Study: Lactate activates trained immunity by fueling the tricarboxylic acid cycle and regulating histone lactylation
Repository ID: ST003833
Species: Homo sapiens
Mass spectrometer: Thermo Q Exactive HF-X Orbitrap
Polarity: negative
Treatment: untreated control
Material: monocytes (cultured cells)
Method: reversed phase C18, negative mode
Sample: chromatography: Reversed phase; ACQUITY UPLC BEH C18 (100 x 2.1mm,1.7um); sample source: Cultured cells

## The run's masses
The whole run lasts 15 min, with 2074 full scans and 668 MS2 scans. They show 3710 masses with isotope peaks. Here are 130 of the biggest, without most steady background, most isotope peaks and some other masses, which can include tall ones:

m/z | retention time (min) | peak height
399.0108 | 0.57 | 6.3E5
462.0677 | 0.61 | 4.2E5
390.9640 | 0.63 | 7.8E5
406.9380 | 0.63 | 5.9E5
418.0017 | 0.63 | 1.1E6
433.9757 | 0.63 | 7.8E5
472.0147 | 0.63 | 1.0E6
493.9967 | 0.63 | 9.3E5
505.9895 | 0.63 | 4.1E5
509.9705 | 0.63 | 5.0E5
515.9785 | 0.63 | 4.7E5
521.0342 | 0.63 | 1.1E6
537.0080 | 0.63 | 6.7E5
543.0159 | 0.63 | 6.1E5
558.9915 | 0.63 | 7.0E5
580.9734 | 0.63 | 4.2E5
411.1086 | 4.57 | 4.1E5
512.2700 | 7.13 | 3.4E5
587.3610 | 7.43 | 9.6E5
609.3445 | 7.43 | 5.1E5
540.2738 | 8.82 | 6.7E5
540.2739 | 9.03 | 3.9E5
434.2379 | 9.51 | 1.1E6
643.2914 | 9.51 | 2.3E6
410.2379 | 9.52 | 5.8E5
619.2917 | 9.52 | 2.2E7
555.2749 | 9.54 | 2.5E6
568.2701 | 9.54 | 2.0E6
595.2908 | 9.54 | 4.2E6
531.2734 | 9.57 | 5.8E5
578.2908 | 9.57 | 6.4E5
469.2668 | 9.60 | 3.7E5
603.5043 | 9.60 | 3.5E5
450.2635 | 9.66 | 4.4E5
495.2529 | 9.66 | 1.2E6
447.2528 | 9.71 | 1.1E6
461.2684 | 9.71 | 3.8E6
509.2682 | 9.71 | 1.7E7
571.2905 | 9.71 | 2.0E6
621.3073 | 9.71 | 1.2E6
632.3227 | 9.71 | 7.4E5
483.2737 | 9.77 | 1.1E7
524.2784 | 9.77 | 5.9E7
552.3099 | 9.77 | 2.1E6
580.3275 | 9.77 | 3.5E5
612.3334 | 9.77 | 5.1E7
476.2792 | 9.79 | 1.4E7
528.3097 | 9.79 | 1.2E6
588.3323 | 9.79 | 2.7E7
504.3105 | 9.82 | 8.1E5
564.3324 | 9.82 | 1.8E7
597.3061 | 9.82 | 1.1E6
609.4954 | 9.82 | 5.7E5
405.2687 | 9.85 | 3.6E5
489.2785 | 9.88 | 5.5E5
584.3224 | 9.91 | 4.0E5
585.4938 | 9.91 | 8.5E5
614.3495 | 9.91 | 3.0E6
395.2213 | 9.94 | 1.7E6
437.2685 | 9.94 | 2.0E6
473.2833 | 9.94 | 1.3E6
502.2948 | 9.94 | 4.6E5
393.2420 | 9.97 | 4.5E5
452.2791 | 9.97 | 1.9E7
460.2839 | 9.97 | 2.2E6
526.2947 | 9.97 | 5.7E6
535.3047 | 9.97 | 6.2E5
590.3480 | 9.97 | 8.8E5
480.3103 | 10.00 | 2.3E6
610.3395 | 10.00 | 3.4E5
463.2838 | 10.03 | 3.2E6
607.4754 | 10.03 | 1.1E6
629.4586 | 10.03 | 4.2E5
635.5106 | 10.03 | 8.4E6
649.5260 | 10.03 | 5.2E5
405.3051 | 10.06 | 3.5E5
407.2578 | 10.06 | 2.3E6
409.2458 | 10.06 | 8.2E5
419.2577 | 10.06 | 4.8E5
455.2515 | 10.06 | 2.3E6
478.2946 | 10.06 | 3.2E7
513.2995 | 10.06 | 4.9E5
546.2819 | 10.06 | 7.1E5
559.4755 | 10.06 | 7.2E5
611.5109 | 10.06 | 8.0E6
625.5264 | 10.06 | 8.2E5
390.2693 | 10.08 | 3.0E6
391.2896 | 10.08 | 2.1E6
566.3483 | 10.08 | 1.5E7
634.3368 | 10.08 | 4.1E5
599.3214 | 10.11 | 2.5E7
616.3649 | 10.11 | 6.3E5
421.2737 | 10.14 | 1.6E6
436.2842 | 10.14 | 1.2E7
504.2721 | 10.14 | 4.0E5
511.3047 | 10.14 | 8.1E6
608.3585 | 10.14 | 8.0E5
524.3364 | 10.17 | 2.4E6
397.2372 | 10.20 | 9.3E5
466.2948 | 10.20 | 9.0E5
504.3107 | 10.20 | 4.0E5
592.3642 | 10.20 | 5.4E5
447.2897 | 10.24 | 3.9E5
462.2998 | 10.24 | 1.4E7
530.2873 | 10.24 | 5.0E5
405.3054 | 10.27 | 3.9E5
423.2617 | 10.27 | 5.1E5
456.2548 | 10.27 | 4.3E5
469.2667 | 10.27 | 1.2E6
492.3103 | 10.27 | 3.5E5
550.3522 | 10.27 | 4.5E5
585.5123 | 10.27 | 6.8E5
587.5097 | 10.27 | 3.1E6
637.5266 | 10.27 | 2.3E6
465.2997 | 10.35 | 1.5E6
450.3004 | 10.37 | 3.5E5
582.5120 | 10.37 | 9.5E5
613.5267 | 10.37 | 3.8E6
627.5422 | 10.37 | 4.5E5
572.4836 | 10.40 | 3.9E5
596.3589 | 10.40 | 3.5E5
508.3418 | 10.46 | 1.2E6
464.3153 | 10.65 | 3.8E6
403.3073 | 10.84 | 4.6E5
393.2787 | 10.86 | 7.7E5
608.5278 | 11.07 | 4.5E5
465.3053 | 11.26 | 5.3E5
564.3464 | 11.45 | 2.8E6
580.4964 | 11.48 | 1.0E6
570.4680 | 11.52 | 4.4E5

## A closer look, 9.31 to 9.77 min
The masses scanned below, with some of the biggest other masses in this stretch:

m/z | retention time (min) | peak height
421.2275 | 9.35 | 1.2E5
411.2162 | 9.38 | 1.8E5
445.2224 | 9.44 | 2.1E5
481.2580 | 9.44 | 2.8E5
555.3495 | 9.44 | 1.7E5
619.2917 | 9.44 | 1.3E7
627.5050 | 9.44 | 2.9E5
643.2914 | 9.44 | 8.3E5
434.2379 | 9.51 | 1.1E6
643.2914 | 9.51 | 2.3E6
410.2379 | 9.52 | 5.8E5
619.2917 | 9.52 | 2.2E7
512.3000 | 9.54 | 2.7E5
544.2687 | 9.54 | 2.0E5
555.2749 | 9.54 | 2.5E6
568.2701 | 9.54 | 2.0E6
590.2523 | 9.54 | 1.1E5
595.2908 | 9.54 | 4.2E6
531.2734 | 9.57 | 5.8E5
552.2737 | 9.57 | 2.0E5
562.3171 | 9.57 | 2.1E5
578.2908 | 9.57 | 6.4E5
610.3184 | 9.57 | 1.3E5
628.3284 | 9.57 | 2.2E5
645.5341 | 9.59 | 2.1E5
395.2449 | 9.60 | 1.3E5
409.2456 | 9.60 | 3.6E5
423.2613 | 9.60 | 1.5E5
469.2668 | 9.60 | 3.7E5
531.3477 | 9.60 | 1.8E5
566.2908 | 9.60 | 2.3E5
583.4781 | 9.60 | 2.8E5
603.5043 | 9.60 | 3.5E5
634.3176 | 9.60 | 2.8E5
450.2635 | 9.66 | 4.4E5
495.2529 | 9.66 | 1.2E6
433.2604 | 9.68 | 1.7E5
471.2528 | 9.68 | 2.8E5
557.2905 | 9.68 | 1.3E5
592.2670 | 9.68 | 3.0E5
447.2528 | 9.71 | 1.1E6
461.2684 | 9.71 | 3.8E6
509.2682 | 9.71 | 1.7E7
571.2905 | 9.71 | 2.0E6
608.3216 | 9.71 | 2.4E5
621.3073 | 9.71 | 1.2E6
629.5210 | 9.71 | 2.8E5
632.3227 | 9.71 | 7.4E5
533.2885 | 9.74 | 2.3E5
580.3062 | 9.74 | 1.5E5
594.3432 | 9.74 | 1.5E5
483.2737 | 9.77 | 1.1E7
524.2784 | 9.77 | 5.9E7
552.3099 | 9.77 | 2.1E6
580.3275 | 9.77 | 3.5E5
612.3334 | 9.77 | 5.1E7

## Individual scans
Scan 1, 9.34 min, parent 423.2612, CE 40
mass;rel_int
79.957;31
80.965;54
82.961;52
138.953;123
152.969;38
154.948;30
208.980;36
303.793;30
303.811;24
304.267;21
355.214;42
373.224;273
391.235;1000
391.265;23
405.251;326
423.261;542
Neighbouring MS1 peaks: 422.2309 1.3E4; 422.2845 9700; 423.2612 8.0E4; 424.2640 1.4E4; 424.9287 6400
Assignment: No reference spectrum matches. Tentative formulas, best first: C20H39O9-, score 0.83; C21H35N4O5-, score 0.11. The first would be C20H40O9 as [M-H]-. Assuming C20H39O9-: assigned ions: 405.251 C20H37O8-, 391.235 C19H35O8-, 373.224 C19H33O7-, 355.214 C19H31O6-. Mass differences fit H2O to 405.251, CH4O to 391.235.

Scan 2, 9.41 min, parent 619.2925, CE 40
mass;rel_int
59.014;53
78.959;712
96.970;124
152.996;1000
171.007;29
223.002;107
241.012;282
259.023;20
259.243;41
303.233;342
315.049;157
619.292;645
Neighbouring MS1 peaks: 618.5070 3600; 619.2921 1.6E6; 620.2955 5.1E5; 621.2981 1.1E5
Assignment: lysophosphatidylinositol; LPI 20:4; C29H49O12P; [M-H]-. The chain is known only by its carbons and double bonds.
Annotated peaks:
  m/z 59.014 C2H3O2-
  m/z 78.959 O3P-
  m/z 96.970 H2O4P-
  m/z 152.996 C3H6O5P-
  m/z 223.002 C6H8O7P-
  m/z 241.012 C6H10O8P-
  m/z 259.243 C19H31-
  m/z 303.233 C20H31O2-
  m/z 315.049 C9H16O10P-
  m/z 619.292 precursor

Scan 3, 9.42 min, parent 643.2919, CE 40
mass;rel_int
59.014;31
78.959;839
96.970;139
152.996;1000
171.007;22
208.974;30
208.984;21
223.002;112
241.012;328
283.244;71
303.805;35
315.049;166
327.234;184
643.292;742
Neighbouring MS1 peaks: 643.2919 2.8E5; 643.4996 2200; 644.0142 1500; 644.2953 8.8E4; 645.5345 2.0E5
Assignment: Fragments are those of a lysophosphatidylinositol. Mass fits LPI 22:6, C31H49O12P, as [M-H]-. The chain is known only by its carbons and double bonds.
Annotated peaks:
  m/z 78.959 O3P-
  m/z 96.970 H2O4P-
  m/z 152.996 C3H6O5P-
  m/z 223.002 C6H8O7P-
  m/z 241.012 C6H10O8P-
  m/z 283.244 C21H31-
  m/z 315.049 C9H16O10P-
  m/z 327.234 C22H31O2-
  m/z 643.292 precursor

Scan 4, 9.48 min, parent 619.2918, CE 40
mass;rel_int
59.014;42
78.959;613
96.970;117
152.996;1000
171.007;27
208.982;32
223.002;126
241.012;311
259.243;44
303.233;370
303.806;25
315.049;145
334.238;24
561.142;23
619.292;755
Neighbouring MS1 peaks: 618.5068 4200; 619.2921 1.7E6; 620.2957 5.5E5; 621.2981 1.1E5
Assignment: Lipid: LPI 20:4 (C29H49O12P, [M-H]-).
Annotated peaks:
  m/z 59.014 C2H3O2-
  m/z 78.959 O3P-
  m/z 96.970 H2O4P-
  m/z 152.996 C3H6O5P-
  m/z 223.002 C6H8O7P-
  m/z 241.012 C6H10O8P-
  m/z 259.243 C19H31-
  m/z 303.233 C20H31O2-
  m/z 315.049 C9H16O10P-
  m/z 619.292 precursor

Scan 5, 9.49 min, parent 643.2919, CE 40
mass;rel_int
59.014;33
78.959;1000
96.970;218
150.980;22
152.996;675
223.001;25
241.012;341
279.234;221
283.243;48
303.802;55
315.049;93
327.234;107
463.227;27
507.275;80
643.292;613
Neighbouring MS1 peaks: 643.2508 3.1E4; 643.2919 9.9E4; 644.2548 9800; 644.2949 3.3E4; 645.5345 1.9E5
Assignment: Fragments are those of a lysophosphatidylinositol. Mass fits LPI 22:6, C31H49O12P, as [M-H]-. The chain is known only by its carbons and double bonds.
Annotated peaks:
  m/z 78.959 O3P-
  m/z 96.970 H2O4P-
  m/z 152.996 C3H6O5P-
  m/z 241.012 C6H10O8P-
  m/z 279.234 C18H31O2-
  m/z 283.243 C21H31-
  m/z 315.049 C9H16O10P-
  m/z 327.234 C22H31O2-
  m/z 507.275 C24H44O9P-
  m/z 643.292 precursor

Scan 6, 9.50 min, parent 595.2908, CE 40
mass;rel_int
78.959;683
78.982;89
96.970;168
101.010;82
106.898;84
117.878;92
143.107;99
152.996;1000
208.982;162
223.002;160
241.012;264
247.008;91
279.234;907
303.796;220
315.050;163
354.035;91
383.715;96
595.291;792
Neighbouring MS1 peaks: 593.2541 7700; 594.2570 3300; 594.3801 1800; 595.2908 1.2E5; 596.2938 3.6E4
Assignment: Level 3: LPI 18:2 | C27H49O12P | [M-H]-.
Annotated peaks:
  m/z 78.959 O3P-
  m/z 96.970 H2O4P-
  m/z 143.107 C8H15O2-
  m/z 152.996 C3H6O5P-
  m/z 223.002 C6H8O7P-
  m/z 241.012 C6H10O8P-
  m/z 279.234 C18H31O2-
  m/z 315.050 C9H16O10P-
  m/z 595.291 precursor

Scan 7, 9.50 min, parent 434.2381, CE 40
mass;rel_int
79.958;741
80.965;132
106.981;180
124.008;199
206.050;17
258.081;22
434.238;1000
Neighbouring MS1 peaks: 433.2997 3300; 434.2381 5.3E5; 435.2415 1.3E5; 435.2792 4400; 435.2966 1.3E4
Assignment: A weak lead: FA 22:6 amide of taurine, C24H37NO4S, [M-H]-.
Annotated peaks:
  m/z 80.965 HO3S-
  m/z 106.981 C2H3O3S-
  m/z 124.008 C2H6NO3S-
  m/z 434.238 precursor

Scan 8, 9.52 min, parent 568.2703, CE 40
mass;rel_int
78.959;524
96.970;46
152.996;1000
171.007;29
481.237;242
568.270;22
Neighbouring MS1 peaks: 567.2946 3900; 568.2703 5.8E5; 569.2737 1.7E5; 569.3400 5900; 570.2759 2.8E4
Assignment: A weak lead: LPS 22:6, C28H44NO9P, [M-H]-.
Annotated peaks:
  m/z 78.959 O3P-
  m/z 96.970 H2O4P-
  m/z 152.996 C3H6O5P-
  m/z 481.237 C25H38O7P- (loss of C3H5NO2)
  m/z 568.270 precursor

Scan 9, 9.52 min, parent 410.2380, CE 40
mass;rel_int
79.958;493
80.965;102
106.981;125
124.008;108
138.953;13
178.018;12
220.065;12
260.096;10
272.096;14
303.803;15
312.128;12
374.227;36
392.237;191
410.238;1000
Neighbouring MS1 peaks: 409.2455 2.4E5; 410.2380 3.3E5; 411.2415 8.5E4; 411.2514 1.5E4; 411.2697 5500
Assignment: A weak lead: FA 20:4 amide of taurine, C22H37NO4S, [M-H]-.
Annotated peaks:
  m/z 80.965 HO3S-
  m/z 106.981 C2H3O3S-
  m/z 124.008 C2H6NO3S-
  m/z 410.238 precursor

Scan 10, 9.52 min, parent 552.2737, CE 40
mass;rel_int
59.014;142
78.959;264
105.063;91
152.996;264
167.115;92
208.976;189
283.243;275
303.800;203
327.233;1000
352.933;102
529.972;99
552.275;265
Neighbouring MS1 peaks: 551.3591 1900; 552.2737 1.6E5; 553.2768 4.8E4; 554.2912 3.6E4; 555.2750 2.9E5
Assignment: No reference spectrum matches. No formula scored well.

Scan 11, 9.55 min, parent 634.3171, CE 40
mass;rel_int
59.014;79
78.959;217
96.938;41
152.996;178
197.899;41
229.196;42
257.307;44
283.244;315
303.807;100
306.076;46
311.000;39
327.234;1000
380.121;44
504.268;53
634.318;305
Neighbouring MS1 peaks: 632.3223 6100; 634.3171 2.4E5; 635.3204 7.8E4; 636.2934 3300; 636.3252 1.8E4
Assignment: Ion formula probably C33H49NO9P-. This ion alone may not settle the call.
Annotated peaks:
  m/z 59.014 C2H3O2-
  m/z 78.959 O3P-
  m/z 152.996 C3H6O5P-
  m/z 229.196 C17H25-
  m/z 283.244 C21H31-
  m/z 306.076 C11H17NO7P-
  m/z 327.234 C22H31O2-
  m/z 504.268 C31H39NO3P-
  m/z 634.318 precursor

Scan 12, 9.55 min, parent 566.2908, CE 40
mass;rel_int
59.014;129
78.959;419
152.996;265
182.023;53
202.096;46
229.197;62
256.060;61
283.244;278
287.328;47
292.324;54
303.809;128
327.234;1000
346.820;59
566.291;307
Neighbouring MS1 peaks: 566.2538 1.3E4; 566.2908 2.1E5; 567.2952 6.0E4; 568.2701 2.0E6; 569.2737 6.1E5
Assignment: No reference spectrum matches. Tentative formulas, best first: C29H45NO8P-, score 0.88. The first would be C29H46NO8P as [M-H]-. Assuming C29H45NO8P-: fragment formulas: 327.234 C22H31O2-, 283.244 C21H31-, 256.060 C7H15NO7P-, 229.197 C17H25-, 182.023 C4H9NO5P-, 152.996 C3H6O5P-, 78.959 O3P-, 59.014 C2H3O2-.

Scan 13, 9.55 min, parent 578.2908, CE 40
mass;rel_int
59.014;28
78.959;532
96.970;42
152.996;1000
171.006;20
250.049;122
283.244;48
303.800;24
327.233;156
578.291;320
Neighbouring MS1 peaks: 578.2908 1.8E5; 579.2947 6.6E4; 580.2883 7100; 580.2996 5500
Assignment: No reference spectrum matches. Tentative formulas, best first: C30H45NO8P-, score 0.81. The first would be C30H46NO8P as [M-H]-. Assuming C30H45NO8P-: fragment formulas: 327.233 C22H31O2-, 283.244 C21H31-, 250.049 C8H13NO6P-, 152.996 C3H6O5P-, 96.970 H2O4P-, 78.959 O3P-.

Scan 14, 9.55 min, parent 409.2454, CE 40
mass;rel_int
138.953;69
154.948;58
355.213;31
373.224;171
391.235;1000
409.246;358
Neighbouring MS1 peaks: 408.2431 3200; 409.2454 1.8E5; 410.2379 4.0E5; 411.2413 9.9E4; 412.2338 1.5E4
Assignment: Best formula C19H38O9 as [M-H]-; not identified further.
Annotated peaks:
  m/z 373.224 C19H33O7- (loss of 2 H2O)
  m/z 391.235 C19H35O8- (loss of H2O)
  m/z 409.246 precursor

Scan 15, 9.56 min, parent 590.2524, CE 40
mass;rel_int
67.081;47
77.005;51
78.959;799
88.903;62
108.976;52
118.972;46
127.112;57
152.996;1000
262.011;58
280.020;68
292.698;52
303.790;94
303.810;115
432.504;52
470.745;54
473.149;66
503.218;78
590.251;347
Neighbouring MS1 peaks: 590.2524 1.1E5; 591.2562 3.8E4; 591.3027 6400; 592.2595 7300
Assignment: Comes out with scan 8, and together they fit one molecule, C28H44NO9P, as [M-H]- there and [M+Na-2H]- here. A weak lead: LPS 22:6, C28H44NO9P, [M+Na-2H]-. This ion alone may not settle the call.
Annotated peaks:
  m/z 78.959 O3P-
  m/z 127.112 C8H15O-
  m/z 262.011 C6H10NNaO7P-
  m/z 280.020 C6H12NNaO8P-
  m/z 590.251 precursor

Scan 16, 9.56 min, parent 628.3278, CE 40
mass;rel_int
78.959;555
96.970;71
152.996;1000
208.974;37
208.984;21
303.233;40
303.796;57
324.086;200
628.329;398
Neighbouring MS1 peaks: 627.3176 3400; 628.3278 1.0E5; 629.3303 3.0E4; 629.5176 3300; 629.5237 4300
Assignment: Ion formula probably C31H51NO10P-.
Annotated peaks:
  m/z 78.959 O3P-
  m/z 96.970 H2O4P-
  m/z 152.996 C3H6O5P-
  m/z 324.086 C11H19NO8P-
  m/z 628.329 precursor
Candidates for C31H52NO10P [M-H]-, with the chance of each:
  CCCCCC=CCC=CCC=CCC=CCCCC(=O)OCC(O)COP(=O)(O)OCC(NC(=O)CCCC)C(=O)O, p=0.13
  CCCCCC=CCC=CCC=CCC=CCCCCCC(=O)OCC(O)COP(=O)(O)OCC(NC(=O)CC)C(=O)O, p=0.04
  none of these, p=0.83

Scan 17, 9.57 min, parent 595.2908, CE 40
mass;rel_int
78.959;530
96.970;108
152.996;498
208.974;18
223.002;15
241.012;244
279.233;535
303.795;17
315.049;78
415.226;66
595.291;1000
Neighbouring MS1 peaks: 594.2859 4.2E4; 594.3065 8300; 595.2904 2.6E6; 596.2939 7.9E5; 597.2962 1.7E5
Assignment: LPI 18:2, C27H49O12P, [M-H]-; lysophosphatidylinositol by its class-specific fragments.
Annotated peaks:
  m/z 78.959 O3P-
  m/z 96.970 H2O4P-
  m/z 152.996 C3H6O5P-
  m/z 241.012 C6H10O8P-
  m/z 279.233 C18H31O2-
  m/z 315.049 C9H16O10P-
  m/z 415.226 C21H36O6P-
  m/z 595.291 precursor

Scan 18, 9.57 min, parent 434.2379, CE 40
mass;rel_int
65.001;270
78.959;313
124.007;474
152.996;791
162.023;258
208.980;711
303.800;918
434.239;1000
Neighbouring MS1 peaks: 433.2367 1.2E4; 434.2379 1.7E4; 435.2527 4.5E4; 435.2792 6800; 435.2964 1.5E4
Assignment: Ion formula C24H36NO4S-; adduct and structure open. A better scan would help confirm this.

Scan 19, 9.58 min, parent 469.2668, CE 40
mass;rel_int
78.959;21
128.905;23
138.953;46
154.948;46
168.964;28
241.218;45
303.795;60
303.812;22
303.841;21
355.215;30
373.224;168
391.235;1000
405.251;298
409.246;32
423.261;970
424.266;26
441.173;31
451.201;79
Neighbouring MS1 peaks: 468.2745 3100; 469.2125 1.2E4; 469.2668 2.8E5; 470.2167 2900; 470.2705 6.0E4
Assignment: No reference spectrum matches. Tentative formulas, best first: C21H41O11-, score 0.85; C22H37N4O7-, score 0.10. Assuming C21H41O11-: assigned product ions: 423.261 C20H39O9-, 405.251 C20H37O8-, 391.235 C19H35O8-, 373.224 C19H33O7-, 241.218 C15H29O2-. Mass differences fit CH2O2 to 423.261, CH2O2 + H2O to 405.251.

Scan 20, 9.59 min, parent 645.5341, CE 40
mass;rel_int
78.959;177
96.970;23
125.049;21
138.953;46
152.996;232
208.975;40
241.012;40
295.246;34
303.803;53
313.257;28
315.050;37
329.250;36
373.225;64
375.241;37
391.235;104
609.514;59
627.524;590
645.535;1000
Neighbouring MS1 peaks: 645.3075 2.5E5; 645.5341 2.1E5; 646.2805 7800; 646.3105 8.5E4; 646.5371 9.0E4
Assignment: Reads as inorganic or metal-containing ion. The spectrum may be mixed.

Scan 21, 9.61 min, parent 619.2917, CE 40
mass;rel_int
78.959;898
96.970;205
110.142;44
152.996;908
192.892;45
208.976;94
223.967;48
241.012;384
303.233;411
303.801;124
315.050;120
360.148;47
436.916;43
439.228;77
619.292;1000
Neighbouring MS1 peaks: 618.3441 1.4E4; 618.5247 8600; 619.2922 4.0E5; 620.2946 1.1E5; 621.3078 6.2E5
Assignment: Fragments are those of a lysophosphatidylinositol. Mass fits LPI 20:4, C29H49O12P, as [M-H]-.
Annotated peaks:
  m/z 78.959 O3P-
  m/z 96.970 H2O4P-
  m/z 152.996 C3H6O5P-
  m/z 241.012 C6H10O8P-
  m/z 303.233 C20H31O2-
  m/z 315.050 C9H16O10P-
  m/z 439.228 C23H36O6P-
  m/z 619.292 precursor

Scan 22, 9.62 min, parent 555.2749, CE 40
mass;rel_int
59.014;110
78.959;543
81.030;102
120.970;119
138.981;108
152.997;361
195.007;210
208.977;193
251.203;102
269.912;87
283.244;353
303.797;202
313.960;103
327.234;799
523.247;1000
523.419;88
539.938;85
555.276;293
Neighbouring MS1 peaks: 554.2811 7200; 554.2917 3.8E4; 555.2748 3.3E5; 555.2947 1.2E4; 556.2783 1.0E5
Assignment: A weak lead: LPG 22:6, C28H45O9P, [M-H]-.
Annotated peaks:
  m/z 59.014 C2H3O2-
  m/z 78.959 O3P-
  m/z 120.970 C2H2O4P-
  m/z 138.981 C2H4O5P-
  m/z 152.997 C3H6O5P-
  m/z 195.007 C5H8O6P-
  m/z 251.203 C16H27O2-
  m/z 283.244 C21H31-
  m/z 327.234 C22H31O2-
  m/z 523.247 C27H40O8P- (loss of CH4O)
  m/z 555.276 precursor

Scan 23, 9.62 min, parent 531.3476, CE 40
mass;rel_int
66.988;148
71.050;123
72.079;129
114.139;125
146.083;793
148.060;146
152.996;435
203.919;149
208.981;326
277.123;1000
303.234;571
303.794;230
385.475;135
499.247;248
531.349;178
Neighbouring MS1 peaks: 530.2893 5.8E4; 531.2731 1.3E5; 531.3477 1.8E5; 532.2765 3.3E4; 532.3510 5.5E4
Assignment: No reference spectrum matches. No formula scored well.

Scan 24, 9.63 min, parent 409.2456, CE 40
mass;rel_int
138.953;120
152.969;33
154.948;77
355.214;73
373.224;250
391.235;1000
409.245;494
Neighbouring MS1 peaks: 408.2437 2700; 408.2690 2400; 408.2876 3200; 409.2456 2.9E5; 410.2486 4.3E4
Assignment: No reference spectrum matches. Tentative formulas, best first: C19H37O9-, score 0.81; C20H33N4O5-, score 0.12. The first would be C19H38O9 as [M-H]-. Assuming C19H37O9-: peaks explained: 391.235 C19H35O8-, 373.224 C19H33O7-, 355.214 C19H31O6-. Mass differences fit H2O to 391.235, 2 H2O to 373.224.

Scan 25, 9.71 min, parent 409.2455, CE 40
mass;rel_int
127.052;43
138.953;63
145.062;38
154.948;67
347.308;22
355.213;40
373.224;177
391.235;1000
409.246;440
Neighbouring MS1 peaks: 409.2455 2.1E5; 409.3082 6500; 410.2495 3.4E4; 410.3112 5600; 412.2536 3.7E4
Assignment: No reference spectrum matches. Tentative formulas, best first: C20H33N4O5-, score 0.16. Mass differences fit H2O to 391.235, 2 H2O to 373.224.

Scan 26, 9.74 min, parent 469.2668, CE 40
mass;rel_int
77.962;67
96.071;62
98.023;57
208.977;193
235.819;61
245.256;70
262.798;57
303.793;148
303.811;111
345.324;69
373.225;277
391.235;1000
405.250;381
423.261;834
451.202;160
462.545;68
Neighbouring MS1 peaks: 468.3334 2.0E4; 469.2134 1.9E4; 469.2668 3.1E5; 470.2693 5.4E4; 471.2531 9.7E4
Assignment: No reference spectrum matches. Tentative formulas, best first: C21H41O11-, score 0.87. Assuming C21H41O11-: assigned ions: 423.261 C20H39O9-, 405.250 C20H37O8-, 391.235 C19H35O8-, 373.225 C19H33O7-. Mass differences fit CH2O2 to 423.261, CH2O2 + H2O to 405.250.

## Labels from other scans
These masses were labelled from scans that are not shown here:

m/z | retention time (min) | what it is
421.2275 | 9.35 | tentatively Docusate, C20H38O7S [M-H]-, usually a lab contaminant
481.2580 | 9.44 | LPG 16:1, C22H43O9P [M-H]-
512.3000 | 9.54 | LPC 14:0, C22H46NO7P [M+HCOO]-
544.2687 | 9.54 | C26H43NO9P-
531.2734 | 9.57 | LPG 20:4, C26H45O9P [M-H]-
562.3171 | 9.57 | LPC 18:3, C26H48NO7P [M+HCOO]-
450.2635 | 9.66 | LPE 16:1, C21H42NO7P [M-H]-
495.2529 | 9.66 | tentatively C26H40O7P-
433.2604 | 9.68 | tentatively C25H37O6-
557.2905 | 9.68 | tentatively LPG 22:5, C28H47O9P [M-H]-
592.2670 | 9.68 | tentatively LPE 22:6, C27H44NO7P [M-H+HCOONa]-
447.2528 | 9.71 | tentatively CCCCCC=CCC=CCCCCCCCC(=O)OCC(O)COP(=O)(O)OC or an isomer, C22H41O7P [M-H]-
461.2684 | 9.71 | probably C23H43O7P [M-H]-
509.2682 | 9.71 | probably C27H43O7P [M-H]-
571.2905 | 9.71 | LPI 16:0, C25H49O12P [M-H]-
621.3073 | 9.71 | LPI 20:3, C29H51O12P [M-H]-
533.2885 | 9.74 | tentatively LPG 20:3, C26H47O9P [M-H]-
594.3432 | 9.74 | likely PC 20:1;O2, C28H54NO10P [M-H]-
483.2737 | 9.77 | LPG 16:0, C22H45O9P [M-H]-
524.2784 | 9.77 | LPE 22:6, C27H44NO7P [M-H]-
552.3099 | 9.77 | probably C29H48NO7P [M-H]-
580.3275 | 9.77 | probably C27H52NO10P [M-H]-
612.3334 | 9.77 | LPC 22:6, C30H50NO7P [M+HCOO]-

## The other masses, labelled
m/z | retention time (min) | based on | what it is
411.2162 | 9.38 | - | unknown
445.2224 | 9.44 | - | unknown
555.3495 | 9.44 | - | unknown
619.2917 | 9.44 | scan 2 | LPI 20:4, C29H49O12P [M-H]-
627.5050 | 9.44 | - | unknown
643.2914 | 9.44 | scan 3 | LPI 22:6, C31H49O12P [M-H]-
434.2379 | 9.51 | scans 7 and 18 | tentatively FA 22:6 amide of taurine, C24H37NO4S [M-H]-
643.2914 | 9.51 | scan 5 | LPI 22:6, C31H49O12P [M-H]-
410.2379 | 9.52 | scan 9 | tentatively FA 20:4 amide of taurine, C22H37NO4S [M-H]-
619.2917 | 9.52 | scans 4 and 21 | LPI 20:4, C29H49O12P [M-H]-
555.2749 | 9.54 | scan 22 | tentatively LPG 22:6, C28H45O9P [M-H]-
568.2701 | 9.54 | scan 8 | tentatively LPS 22:6, C28H44NO9P [M-H]-
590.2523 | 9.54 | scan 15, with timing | probably [M+Na-2H]- of the molecule that gives 568.2701 (tentatively LPS 22:6)
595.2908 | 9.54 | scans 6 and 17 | LPI 18:2, C27H49O12P [M-H]-
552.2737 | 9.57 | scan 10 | unknown
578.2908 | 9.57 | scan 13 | unknown
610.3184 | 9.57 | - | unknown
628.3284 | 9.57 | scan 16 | tentatively C31H51NO10P-
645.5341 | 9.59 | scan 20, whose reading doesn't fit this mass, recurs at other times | unknown (perhaps background, or a peak's tail)
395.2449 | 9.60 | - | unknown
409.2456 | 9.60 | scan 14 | probably C19H38O9 [M-H]-
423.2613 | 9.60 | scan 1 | unknown
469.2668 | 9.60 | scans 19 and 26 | unknown
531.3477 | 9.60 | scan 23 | unknown
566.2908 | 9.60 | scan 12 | unknown
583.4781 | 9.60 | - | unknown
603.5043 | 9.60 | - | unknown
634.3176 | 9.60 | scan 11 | tentatively C33H49NO9P-
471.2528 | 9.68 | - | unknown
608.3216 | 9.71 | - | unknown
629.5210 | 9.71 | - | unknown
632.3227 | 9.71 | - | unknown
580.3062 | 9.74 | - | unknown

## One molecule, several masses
- At 9.54 min, 2 masses probably come from one molecule, tentatively LPS 22:6 (C28H44NO9P): 568.2701 [M-H]- and 590.2523 [M+Na-2H]-.